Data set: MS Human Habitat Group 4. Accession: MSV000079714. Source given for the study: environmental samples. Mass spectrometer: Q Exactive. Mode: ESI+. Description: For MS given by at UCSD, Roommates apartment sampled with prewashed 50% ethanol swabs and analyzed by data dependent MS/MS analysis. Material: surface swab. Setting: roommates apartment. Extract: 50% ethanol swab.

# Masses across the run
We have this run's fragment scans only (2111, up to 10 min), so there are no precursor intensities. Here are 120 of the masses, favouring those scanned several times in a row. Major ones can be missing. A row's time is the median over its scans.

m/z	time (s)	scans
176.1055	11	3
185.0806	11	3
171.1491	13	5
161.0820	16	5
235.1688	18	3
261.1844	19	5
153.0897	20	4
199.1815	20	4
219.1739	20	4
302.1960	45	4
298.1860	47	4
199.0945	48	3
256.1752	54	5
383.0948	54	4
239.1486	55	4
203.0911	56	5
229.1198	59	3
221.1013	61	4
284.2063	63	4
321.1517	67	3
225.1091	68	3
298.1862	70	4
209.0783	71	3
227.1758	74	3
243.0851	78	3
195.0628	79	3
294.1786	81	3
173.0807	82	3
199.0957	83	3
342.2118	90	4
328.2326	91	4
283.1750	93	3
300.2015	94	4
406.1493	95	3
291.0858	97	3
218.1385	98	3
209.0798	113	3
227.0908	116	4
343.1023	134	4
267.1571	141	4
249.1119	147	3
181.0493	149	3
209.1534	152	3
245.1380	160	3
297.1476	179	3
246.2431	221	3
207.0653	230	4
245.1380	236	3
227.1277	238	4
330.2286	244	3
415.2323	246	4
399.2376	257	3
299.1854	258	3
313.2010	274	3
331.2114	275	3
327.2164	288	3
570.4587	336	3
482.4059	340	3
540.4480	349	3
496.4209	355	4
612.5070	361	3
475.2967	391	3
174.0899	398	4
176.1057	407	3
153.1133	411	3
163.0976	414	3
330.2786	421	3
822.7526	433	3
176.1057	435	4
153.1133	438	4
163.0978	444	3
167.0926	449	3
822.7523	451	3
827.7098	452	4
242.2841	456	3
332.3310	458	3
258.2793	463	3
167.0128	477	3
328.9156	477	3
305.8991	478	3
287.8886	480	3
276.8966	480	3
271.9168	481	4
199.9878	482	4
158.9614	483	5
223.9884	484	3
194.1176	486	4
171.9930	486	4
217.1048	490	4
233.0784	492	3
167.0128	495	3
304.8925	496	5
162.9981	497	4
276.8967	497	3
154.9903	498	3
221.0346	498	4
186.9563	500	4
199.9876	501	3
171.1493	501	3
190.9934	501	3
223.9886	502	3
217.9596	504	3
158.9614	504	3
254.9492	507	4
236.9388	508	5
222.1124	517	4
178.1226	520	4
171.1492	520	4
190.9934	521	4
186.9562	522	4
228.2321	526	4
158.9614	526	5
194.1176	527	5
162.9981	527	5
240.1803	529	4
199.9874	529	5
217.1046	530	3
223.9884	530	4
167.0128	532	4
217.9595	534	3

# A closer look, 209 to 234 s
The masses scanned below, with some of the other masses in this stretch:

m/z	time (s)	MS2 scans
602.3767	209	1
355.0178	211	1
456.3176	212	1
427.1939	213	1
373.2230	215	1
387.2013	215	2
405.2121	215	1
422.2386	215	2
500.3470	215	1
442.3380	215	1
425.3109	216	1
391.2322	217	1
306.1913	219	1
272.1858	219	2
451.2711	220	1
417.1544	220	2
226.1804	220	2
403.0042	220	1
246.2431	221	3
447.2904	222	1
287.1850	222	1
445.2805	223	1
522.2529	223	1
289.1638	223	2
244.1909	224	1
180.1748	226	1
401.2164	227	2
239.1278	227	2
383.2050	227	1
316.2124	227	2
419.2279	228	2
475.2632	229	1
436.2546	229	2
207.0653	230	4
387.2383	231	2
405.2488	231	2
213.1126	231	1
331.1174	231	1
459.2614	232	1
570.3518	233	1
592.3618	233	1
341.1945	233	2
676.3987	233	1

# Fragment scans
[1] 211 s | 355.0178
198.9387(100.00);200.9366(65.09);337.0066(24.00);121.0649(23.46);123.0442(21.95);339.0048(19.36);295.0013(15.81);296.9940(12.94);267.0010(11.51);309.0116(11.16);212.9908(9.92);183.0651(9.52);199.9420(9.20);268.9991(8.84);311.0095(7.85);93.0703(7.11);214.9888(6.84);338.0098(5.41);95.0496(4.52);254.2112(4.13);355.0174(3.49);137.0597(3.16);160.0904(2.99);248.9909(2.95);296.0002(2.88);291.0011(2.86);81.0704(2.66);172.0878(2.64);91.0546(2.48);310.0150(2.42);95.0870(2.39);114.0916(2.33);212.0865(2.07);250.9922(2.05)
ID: Ion C15H16BrO5+, likely [M+H]+ of C15H15BrO5; structure open.
Peaks:
m/z 93.0703 C7H9+
m/z 95.0496 C6H7O+
m/z 121.0649 C8H9O+
m/z 123.0442 C7H7O2+
m/z 183.0651 C9H11O4+
m/z 198.9387 C7H4BrO2+
m/z 212.9908 C9H10BrO+
m/z 267.0010 C12H12BrO2+
m/z 309.0116 C14H14BrO3+
m/z 337.0066 C15H14BrO4+
m/z 355.0174 C15H16BrO5+ precursor

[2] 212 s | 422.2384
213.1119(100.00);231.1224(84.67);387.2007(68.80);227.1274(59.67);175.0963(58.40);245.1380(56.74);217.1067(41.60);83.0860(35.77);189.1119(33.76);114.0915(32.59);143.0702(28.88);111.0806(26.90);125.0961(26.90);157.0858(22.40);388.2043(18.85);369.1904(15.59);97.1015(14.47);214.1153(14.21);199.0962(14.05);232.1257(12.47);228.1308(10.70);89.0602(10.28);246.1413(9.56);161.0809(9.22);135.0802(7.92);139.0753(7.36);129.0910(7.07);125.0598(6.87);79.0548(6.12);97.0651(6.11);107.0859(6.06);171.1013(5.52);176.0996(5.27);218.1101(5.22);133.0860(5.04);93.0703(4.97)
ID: Composition C19H36NO9+; not identified further. Class: Glycerolipids.
Peaks:
m/z 79.0548 C6H7+
m/z 83.0860 C6H11+
m/z 89.0602 C4H9O2+
m/z 93.0703 C7H9+
m/z 97.0651 C6H9O+
m/z 97.1015 C7H13+
m/z 107.0859 C8H11+
m/z 111.0806 C7H11O+
m/z 125.0598 C7H9O2+
m/z 125.0961 C8H13O+
m/z 129.0910 C7H13O2+
m/z 135.0802 C9H11O+
m/z 139.0753 C8H11O2+
m/z 143.0702 C7H11O3+
m/z 157.0858 C8H13O3+
m/z 161.0809 C7H13O4+
m/z 171.1013 C9H15O3+
m/z 175.0963 C8H15O4+
m/z 189.1119 C9H17O4+
m/z 199.0962 C10H15O4+
m/z 213.1119 C11H17O4+
m/z 217.1067 C10H17O5+
m/z 227.1274 C12H19O4+
m/z 231.1224 C11H19O5+
m/z 245.1380 C12H21O5+
m/z 369.1904 C19H29O7+
m/z 387.2007 C19H31O8+

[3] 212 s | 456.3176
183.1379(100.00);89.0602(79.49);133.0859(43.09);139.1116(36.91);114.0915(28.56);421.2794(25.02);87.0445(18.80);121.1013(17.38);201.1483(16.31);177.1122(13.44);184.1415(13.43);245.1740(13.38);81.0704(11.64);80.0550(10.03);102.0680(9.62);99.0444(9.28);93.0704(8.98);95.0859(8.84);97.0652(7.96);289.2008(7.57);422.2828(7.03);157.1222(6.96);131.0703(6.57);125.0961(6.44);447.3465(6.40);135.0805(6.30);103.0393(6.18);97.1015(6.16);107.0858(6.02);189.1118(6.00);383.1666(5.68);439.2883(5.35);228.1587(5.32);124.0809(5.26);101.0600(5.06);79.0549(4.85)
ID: Composition C21H46NO9+; not identified further.
Peaks:
m/z 79.0549 C6H7+
m/z 81.0704 C6H9+
m/z 87.0445 C4H7O2+
m/z 89.0602 C4H9O2+
m/z 93.0704 C7H9+
m/z 95.0859 C7H11+
m/z 97.0652 C6H9O+
m/z 97.1015 C7H13+
m/z 99.0444 C5H7O2+
m/z 101.0600 C5H9O2+
m/z 103.0393 C4H7O3+
m/z 107.0858 C8H11+
m/z 121.1013 C9H13+
m/z 125.0961 C8H13O+
m/z 131.0703 C6H11O3+
m/z 135.0805 C9H11O+
m/z 139.1116 C9H15O+
m/z 157.1222 C9H17O2+
m/z 177.1122 C8H17O4+
m/z 183.1379 C11H19O2+
m/z 189.1118 C9H17O4+
m/z 201.1483 C11H21O3+
m/z 228.1587 C12H22NO3+
m/z 245.1740 C13H25O4+
m/z 421.2794 C21H41O8+

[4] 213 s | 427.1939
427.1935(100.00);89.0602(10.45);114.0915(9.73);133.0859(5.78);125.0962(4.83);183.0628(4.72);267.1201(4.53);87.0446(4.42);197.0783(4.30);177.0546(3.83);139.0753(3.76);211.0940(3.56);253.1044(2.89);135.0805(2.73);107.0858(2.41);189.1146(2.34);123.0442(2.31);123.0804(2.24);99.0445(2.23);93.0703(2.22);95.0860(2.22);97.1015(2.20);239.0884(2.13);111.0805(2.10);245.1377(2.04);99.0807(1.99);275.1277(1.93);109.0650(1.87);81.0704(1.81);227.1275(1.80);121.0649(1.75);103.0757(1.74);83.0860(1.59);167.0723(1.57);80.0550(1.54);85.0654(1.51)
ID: Best ion formula, uncertain: C19H32NaO9+.
Peaks:
m/z 81.0704 C6H9+
m/z 83.0860 C6H11+
m/z 85.0654 C5H9O+
m/z 87.0446 C4H7O2+
m/z 89.0602 C4H9O2+
m/z 93.0703 C7H9+
m/z 95.0860 C7H11+
m/z 97.1015 C7H13+
m/z 99.0445 C5H7O2+
m/z 99.0807 C6H11O+
m/z 103.0757 C5H11O2+
m/z 107.0858 C8H11+
m/z 109.0650 C7H9O+
m/z 111.0805 C7H11O+
m/z 121.0649 C8H9O+
m/z 123.0442 C7H7O2+
m/z 123.0804 C8H11O+
m/z 125.0962 C8H13O+
m/z 135.0805 C9H11O+
m/z 139.0753 C8H11O2+
m/z 177.0546 C10H9O3+
m/z 183.0628 C7H12NaO4+
m/z 197.0783 C8H14NaO4+
m/z 211.0940 C9H16NaO4+
m/z 227.1275 C12H19O4+
m/z 239.0884 C10H16NaO5+
m/z 245.1377 C12H21O5+
m/z 253.1044 C11H18NaO5+
m/z 267.1201 C12H20NaO5+
m/z 275.1277 C16H19O4+
m/z 427.1935 C19H32NaO9+ precursor

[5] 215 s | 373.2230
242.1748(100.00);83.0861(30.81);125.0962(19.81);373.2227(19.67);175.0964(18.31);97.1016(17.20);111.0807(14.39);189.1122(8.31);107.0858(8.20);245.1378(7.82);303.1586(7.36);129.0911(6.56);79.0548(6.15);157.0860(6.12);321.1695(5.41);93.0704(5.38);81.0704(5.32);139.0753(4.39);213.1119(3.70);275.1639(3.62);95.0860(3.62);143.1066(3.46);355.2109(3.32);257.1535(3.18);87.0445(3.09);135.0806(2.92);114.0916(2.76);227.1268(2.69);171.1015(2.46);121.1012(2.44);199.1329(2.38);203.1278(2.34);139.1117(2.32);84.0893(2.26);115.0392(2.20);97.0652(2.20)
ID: Best ion formula, uncertain: C19H33O7+. This scan alone may not settle the call.
Peaks:
m/z 79.0548 C6H7+
m/z 81.0704 C6H9+
m/z 83.0861 C6H11+
m/z 93.0704 C7H9+
m/z 97.1016 C7H13+
m/z 107.0858 C8H11+
m/z 111.0807 C7H11O+
m/z 125.0962 C8H13O+
m/z 129.0911 C7H13O2+
m/z 139.0753 C8H11O2+
m/z 157.0860 C8H13O3+
m/z 175.0964 C8H15O4+
m/z 189.1122 C9H17O4+
m/z 245.1378 C12H21O5+
m/z 303.1586 C18H23O4+
m/z 321.1695 C18H25O5+
m/z 373.2227 C19H33O7+ precursor

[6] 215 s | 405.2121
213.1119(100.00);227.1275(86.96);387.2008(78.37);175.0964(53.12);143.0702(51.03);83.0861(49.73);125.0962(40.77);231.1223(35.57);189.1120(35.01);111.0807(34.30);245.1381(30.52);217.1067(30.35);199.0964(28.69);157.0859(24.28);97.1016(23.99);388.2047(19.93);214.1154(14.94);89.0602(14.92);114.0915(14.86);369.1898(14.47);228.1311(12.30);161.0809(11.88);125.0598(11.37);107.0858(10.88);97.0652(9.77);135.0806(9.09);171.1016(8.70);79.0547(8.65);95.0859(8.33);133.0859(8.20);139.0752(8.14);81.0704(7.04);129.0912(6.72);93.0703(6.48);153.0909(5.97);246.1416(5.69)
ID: Best ion formula, uncertain: C19H33O9+.
Peaks:
m/z 79.0547 C6H7+
m/z 81.0704 C6H9+
m/z 83.0861 C6H11+
m/z 89.0602 C4H9O2+
m/z 93.0703 C7H9+
m/z 95.0859 C7H11+
m/z 97.0652 C6H9O+
m/z 97.1016 C7H13+
m/z 107.0858 C8H11+
m/z 111.0807 C7H11O+
m/z 125.0598 C7H9O2+
m/z 125.0962 C8H13O+
m/z 129.0912 C7H13O2+
m/z 135.0806 C9H11O+
m/z 139.0752 C8H11O2+
m/z 143.0702 C7H11O3+
m/z 153.0909 C9H13O2+
m/z 157.0859 C8H13O3+
m/z 161.0809 C7H13O4+
m/z 171.1016 C9H15O3+
m/z 175.0964 C8H15O4+
m/z 189.1120 C9H17O4+
m/z 199.0964 C10H15O4+
m/z 213.1119 C11H17O4+
m/z 217.1067 C10H17O5+
m/z 227.1275 C12H19O4+
m/z 231.1223 C11H19O5+
m/z 245.1381 C12H21O5+
m/z 369.1898 C19H29O7+
m/z 387.2008 C19H31O8+

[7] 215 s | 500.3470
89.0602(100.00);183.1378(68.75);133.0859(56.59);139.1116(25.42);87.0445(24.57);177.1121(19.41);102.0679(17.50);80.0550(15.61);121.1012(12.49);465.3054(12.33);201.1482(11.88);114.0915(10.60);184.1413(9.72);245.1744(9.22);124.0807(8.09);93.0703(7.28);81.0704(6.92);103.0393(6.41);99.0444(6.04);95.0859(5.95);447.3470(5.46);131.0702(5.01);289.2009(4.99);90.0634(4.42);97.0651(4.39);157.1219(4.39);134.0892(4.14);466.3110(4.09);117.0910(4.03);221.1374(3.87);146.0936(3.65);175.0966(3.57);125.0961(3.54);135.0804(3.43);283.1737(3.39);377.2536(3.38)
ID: Small ions: 121.1012 C9H13+, 114.0915 C6H12NO+, 103.0393 C4H7O3+, 99.0444 C5H7O2+, 95.0859 C7H11+, 93.0703 C7H9+, 89.0602 C4H9O2+, 87.0445 C4H7O2+, 81.0704 C6H9+.

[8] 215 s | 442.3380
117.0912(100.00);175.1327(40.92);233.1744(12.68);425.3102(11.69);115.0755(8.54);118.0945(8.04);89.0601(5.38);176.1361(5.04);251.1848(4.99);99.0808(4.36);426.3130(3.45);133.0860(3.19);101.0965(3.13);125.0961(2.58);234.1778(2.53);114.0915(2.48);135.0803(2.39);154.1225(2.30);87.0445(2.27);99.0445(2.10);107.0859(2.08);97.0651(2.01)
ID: Likely PPG (7), CC(O)COC(C)COC(C)COC(C)COC(C)COC(C)COC(C)CO (C21H44O8, [M+NH4]+). Class: Organooxygen compounds.
Structure candidates for C21H44O8 [M+NH4]+, most likely first:
PPG (7), CC(O)COC(C)COC(C)COC(C)COC(C)COC(C)COC(C)CO (0.74)
CC(O)COCC(C)OCC(C)OCC(C)OCC(C)OCC(C)OCC(C)O (0.04)
none of these (0.22)
Peaks:
m/z 89.0601 C4H9O2+ (piece *COC(C)CO)
m/z 99.0808 C6H11O+
m/z 115.0755 C6H11O2+
m/z 117.0912 C6H13O2+
m/z 175.1327 C9H19O3+
m/z 233.1744 C12H25O4+
m/z 251.1848 C12H27O5+
m/z 425.3102 C21H45O8+

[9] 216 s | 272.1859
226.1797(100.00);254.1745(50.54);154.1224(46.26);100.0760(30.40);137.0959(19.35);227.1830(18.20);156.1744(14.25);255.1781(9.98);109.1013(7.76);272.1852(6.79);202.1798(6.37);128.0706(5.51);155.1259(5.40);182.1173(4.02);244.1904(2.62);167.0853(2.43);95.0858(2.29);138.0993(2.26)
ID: Ion C14H26NO4+, likely [M+H]+ of C14H25NO4; structure open.
Peaks:
m/z 100.0760 C5H10NO+
m/z 109.1013 C8H13+
m/z 128.0706 C6H10NO2+
m/z 137.0959 C9H13O+
m/z 154.1224 C9H16NO+
m/z 156.1744 C10H22N+
m/z 182.1173 C10H16NO2+
m/z 202.1798 C11H24NO2+
m/z 226.1797 C13H24NO2+
m/z 254.1745 C14H24NO3+
m/z 272.1852 C14H26NO4+ precursor

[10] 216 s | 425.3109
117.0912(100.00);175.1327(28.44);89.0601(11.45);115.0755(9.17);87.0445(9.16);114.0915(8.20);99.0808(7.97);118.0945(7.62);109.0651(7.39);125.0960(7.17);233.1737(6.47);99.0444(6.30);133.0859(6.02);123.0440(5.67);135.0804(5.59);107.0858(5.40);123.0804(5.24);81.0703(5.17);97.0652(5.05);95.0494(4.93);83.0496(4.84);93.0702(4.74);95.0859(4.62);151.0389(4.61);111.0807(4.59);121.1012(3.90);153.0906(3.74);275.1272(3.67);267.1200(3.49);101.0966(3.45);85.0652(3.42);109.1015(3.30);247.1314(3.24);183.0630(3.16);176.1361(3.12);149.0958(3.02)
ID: Elutes with scan 8, and the two masses fit one molecule, C21H44O8, as [M+NH4]+ there and [M+H]+ here. Likely PPG (7), CC(O)COC(C)COC(C)COC(C)COC(C)COC(C)COC(C)CO or a close isomer (C21H44O8, [M+H]+).
Structure candidates for C21H44O8 [M+H]+, most likely first:
PPG (7), CC(O)COC(C)COC(C)COC(C)COC(C)COC(C)COC(C)CO (0.34)
OCCCOCCCOCCCOCCCOCCCOCCCOCCCO (0.05)
CC(O)COCC(C)OCC(C)OCC(C)OCC(C)OCC(C)OCC(C)O (0.04)
none of these (0.57)
Peaks:
m/z 81.0703 C6H9+
m/z 83.0496 C5H7O+
m/z 87.0445 C4H7O2+
m/z 89.0601 C4H9O2+
m/z 93.0702 C7H9+
m/z 95.0494 C6H7O+
m/z 95.0859 C7H11+
m/z 97.0652 C6H9O+
m/z 99.0444 C5H7O2+
m/z 99.0808 C6H11O+
m/z 107.0858 C8H11+
m/z 109.0651 C7H9O+
m/z 111.0807 C7H11O+
m/z 115.0755 C6H11O2+
m/z 117.0912 C6H13O2+
m/z 123.0440 C7H7O2+
m/z 123.0804 C8H11O+
m/z 125.0960 C8H13O+
m/z 135.0804 C9H11O+
m/z 151.0389 C8H7O3+
m/z 175.1327 C9H19O3+

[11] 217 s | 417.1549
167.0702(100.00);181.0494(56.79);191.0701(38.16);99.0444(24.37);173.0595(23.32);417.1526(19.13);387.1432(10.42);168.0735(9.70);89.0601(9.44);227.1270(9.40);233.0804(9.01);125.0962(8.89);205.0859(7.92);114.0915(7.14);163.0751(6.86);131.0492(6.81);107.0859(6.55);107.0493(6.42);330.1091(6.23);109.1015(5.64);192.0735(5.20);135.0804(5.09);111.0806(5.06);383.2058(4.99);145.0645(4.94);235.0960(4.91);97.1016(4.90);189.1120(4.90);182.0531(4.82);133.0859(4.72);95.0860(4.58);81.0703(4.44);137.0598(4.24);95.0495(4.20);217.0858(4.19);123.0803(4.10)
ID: Composition C22H25O8+; not identified further.
Peaks:
m/z 81.0703 C6H9+
m/z 89.0601 C4H9O2+
m/z 95.0495 C6H7O+
m/z 95.0860 C7H11+
m/z 97.1016 C7H13+
m/z 99.0444 C5H7O2+
m/z 107.0493 C7H7O+
m/z 107.0859 C8H11+
m/z 109.1015 C8H13+
m/z 111.0806 C7H11O+
m/z 123.0803 C8H11O+
m/z 125.0962 C8H13O+
m/z 131.0492 C9H7O+
m/z 135.0804 C9H11O+
m/z 137.0598 C8H9O2+
m/z 145.0645 C10H9O+
m/z 163.0751 C10H11O2+
m/z 167.0702 C9H11O3+
m/z 173.0595 C11H9O2+
m/z 181.0494 C9H9O4+
m/z 189.1120 C9H17O4+
m/z 191.0701 C11H11O3+
m/z 205.0859 C12H13O3+
m/z 217.0858 C13H13O3+
m/z 233.0804 C13H13O4+
m/z 235.0960 C13H15O4+
m/z 387.1432 C21H23O7+
m/z 417.1526 C22H25O8+ precursor

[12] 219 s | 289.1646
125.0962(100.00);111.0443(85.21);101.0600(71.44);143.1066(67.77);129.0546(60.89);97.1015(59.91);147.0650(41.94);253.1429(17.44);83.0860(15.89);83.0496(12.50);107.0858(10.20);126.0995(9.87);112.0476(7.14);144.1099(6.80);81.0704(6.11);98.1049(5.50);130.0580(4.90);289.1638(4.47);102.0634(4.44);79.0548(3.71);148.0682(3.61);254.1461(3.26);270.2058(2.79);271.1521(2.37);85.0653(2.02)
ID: Composition C14H25O6+; not identified further.
Peaks:
m/z 81.0704 C6H9+
m/z 83.0496 C5H7O+
m/z 83.0860 C6H11+
m/z 97.1015 C7H13+
m/z 101.0600 C5H9O2+
m/z 107.0858 C8H11+
m/z 111.0443 C6H7O2+
m/z 125.0962 C8H13O+
m/z 129.0546 C6H9O3+
m/z 143.1066 C8H15O2+
m/z 147.0650 C6H11O4+
m/z 253.1429 C14H21O4+
m/z 289.1638 C14H25O6+ precursor

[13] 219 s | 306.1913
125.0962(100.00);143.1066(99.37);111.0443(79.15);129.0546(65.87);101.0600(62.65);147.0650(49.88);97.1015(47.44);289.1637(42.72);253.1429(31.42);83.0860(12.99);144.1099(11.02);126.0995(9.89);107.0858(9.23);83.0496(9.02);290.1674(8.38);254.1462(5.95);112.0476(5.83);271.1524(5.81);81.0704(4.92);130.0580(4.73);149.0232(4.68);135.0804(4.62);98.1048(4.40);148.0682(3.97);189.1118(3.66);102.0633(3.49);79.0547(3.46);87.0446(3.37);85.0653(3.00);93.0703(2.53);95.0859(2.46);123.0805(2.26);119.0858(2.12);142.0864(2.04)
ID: Tentatively Mono(2-ethyl-5-carboxypentyl) adipate, CCC(CCCC(=O)O)COC(=O)CCCCC(=O)O or a related isomer (C14H24O6, [M+NH4]+).
Structure candidates for C14H24O6 [M+NH4]+, most likely first:
Mono(2-ethyl-5-carboxypentyl) adipate, CCC(CCCC(=O)O)COC(=O)CCCCC(=O)O (0.11)
2-hydroxy-2-(4-hydroxyheptyl)-1,3-dioxonane-4,9-dione, CCCC(O)CCCC1(O)OC(=O)CCCCC(=O)O1 (0.04)
none of these (0.85)
Peaks:
m/z 81.0704 C6H9+
m/z 83.0496 C5H7O+
m/z 83.0860 C6H11+
m/z 97.1015 C7H13+
m/z 101.0600 C5H9O2+
m/z 107.0858 C8H11+
m/z 111.0443 C6H7O2+
m/z 125.0962 C8H13O+
m/z 129.0546 C6H9O3+
m/z 135.0804 C9H11O+
m/z 143.1066 C8H15O2+
m/z 147.0650 C6H11O4+
m/z 149.0232 C8H5O3+
m/z 253.1429 C14H21O4+
m/z 289.1637 C14H25O6+

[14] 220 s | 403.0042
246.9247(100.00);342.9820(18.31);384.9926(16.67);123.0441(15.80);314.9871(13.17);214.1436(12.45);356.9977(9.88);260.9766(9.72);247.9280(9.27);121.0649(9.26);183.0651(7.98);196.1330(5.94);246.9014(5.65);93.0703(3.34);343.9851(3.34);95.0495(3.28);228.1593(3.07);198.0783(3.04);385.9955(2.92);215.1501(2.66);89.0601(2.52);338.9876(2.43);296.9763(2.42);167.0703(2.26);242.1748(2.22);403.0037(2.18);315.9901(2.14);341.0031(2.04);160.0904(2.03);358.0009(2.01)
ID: Small ions: 123.0441 C7H7O2+, 121.0649 C8H9O+.

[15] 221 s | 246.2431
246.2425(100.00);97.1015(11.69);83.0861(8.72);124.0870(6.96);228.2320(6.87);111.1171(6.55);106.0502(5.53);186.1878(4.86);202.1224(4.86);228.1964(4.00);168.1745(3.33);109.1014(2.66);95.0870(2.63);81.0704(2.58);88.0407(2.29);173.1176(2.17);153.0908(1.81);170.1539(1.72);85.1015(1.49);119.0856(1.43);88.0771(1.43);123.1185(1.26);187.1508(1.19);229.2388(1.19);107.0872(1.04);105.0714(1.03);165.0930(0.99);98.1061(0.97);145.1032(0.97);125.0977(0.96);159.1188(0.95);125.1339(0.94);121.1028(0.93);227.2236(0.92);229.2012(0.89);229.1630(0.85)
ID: Composition C14H32NO2+; not identified further.
Peaks:
m/z 81.0704 C6H9+
m/z 83.0861 C6H11+
m/z 85.1015 C6H13+
m/z 97.1015 C7H13+
m/z 109.1014 C8H13+
m/z 111.1171 C8H15+
m/z 168.1745 C11H22N+
m/z 228.2320 C14H30NO+
m/z 246.2425 C14H32NO2+ precursor

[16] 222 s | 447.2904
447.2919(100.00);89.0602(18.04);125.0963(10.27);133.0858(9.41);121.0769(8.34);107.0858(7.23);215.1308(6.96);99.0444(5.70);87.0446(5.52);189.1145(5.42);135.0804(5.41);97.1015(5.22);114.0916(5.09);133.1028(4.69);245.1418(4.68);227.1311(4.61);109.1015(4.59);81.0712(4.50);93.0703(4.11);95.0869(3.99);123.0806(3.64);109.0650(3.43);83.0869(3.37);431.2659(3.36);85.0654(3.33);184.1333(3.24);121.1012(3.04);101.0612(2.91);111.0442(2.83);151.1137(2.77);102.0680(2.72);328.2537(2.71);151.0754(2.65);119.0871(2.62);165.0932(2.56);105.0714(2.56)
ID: Small ions: 125.0963 C8H13O+, 123.0806 C8H11O+, 121.1012 C9H13+, 121.0769 C7H9N2+, 114.0916 C6H12NO+, 111.0442 C6H7O2+, 109.1015 C8H13+, 109.0650 C7H9O+, 107.0858 C8H11+, 99.0444 C5H7O2+, 97.1015 C7H13+, 93.0703 C7H9+, 89.0602 C4H9O2+, 87.0446 C4H7O2+, 85.0654 C5H9O+.

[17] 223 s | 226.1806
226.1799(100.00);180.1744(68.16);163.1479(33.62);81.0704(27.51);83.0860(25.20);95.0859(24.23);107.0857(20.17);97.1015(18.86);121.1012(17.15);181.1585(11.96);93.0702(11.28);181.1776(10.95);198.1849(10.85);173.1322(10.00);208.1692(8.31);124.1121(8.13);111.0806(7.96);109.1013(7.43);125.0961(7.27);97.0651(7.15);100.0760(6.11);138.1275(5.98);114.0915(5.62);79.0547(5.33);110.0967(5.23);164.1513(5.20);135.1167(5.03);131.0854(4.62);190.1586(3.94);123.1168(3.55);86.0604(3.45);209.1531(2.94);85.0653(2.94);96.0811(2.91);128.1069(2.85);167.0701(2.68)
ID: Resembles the [M+H-H2O]+ spectrum of Brassylic acid (O=C(O)CCCCCCCCCCCC(=O)O, m/z 227.1642); the precursor differs by +HN -O. That gives C13H24NO2+. Likely change: O replaced by NH (such as acid to amide). The scaffold is a hypothesis.
Peaks:
m/z 79.0547 C6H7+
m/z 81.0704 C6H9+
m/z 83.0860 C6H11+
m/z 85.0653 C5H9O+
m/z 93.0702 C7H9+
m/z 95.0859 C7H11+
m/z 96.0811 C6H10N+
m/z 97.0651 C6H9O+
m/z 97.1015 C7H13+
m/z 100.0760 C5H10NO+
m/z 107.0857 C8H11+
m/z 109.1013 C8H13+
m/z 110.0967 C7H12N+
m/z 111.0806 C7H11O+
m/z 114.0915 C6H12NO+
m/z 121.1012 C9H13+
m/z 123.1168 C9H15+
m/z 124.1121 C8H14N+
m/z 125.0961 C8H13O+
m/z 128.1069 C7H14NO+
m/z 131.0854 C10H11+
m/z 135.1167 C10H15+
m/z 138.1275 C9H16N+
m/z 163.1479 C12H19+
m/z 173.1322 C13H17+
m/z 180.1744 C12H22N+
m/z 181.1585 C12H21O+
m/z 190.1586 C13H20N+
m/z 208.1692 C13H22NO+
m/z 209.1531 C13H21O2+
m/z 226.1799 C13H24NO2+ precursor

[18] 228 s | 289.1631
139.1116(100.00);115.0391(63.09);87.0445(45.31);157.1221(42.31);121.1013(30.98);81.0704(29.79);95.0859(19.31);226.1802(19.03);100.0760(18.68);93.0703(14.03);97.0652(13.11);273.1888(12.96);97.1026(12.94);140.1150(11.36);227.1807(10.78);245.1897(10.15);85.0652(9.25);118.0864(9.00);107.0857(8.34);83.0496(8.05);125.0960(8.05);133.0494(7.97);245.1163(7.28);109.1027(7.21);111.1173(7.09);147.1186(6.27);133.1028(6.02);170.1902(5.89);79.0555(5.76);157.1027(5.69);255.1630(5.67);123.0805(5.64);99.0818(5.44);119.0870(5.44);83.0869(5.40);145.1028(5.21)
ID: Comes out with scan 13, and the two masses fit one molecule, C14H24O6, as [M+NH4]+ there and [M+H]+ here. That would make the ion C14H25O6+.
Peaks:
m/z 81.0704 C6H9+
m/z 83.0496 C5H7O+
m/z 85.0652 C5H9O+
m/z 87.0445 C4H7O2+
m/z 93.0703 C7H9+
m/z 95.0859 C7H11+
m/z 97.0652 C6H9O+
m/z 107.0857 C8H11+
m/z 111.1173 C8H15+
m/z 115.0391 C5H7O3+
m/z 121.1013 C9H13+
m/z 123.0805 C8H11O+
m/z 125.0960 C8H13O+
m/z 133.0494 C5H9O4+
m/z 139.1116 C9H15O+
m/z 157.1221 C9H17O2+

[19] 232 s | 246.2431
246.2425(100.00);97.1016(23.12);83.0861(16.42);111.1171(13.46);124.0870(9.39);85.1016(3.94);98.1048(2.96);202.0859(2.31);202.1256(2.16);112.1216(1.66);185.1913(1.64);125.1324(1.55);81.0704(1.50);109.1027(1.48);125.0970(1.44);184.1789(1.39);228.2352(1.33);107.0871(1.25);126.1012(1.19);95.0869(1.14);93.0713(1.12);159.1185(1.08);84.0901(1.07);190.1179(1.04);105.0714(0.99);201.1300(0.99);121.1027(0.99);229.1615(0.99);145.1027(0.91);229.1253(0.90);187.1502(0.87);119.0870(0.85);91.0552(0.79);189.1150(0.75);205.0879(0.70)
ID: Composition C14H32NO2+; not identified further.
Peaks:
m/z 81.0704 C6H9+
m/z 83.0861 C6H11+
m/z 85.1016 C6H13+
m/z 97.1016 C7H13+
m/z 111.1171 C8H15+
m/z 125.0970 C8H13O+
m/z 125.1324 C9H17+
m/z 246.2425 C14H32NO2+ precursor

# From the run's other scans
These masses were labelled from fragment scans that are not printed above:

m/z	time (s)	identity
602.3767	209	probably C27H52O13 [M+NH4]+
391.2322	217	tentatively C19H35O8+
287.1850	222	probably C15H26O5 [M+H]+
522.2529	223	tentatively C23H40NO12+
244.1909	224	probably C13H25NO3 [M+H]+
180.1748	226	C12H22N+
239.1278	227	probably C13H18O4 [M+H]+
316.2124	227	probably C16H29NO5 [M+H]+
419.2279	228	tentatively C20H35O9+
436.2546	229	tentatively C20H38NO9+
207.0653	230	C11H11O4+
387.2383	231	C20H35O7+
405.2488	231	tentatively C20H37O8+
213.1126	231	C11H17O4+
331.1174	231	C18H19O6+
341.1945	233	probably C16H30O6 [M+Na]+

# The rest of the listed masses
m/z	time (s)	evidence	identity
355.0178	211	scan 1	probably C15H15BrO5 [M+H]+
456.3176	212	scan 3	C21H46NO9+
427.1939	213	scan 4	tentatively C19H32NaO9+
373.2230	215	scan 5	tentatively C19H33O7+
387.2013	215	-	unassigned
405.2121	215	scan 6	tentatively C19H33O9+
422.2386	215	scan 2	C19H36NO9+
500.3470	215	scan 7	unassigned
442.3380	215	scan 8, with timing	probably [M+NH4]+ of the molecule that gives 425.3109 (likely PPG (7) or an isomer), usually a lab contaminant
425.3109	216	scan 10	likely PPG (7) or an isomer, C21H44O8 [M+H]+, usually a lab contaminant
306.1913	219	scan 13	tentatively Mono(2-ethyl-5-carboxypentyl) adipate or an isomer, C14H24O6 [M+NH4]+, usually a lab contaminant
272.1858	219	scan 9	probably C14H25NO4 [M+H]+
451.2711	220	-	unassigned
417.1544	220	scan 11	C22H25O8+
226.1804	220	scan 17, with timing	probably [M+H-H2O]+ of the molecule that gives 244.1909 (C13H25NO3)
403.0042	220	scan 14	unassigned
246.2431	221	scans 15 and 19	C14H32NO2+
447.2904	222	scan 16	unassigned
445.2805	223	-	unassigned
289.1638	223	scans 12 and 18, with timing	probably [M+H]+ of the molecule that gives 306.1913 (tentatively Mono(2-ethyl-5-carboxypentyl) adipate or an isomer), usually a lab contaminant
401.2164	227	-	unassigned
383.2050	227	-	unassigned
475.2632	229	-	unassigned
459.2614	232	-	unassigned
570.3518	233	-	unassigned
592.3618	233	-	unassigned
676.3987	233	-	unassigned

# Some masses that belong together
- At 216 s, 2 masses probably come from one molecule, likely PPG (7) or an isomer (C21H44O8), usually a lab contaminant: 425.3109 [M+H]+ and 442.3380 [M+NH4]+.
- At 219 s, 2 masses probably come from one molecule, tentatively Mono(2-ethyl-5-carboxypentyl) adipate or an isomer (C14H24O6), usually a lab contaminant: 306.1913 [M+NH4]+ and 289.1638 [M+H]+.
- At 224 s, 2 masses probably come from one molecule, C13H25NO3: 244.1909 [M+H]+ and 226.1804 [M+H-H2O]+.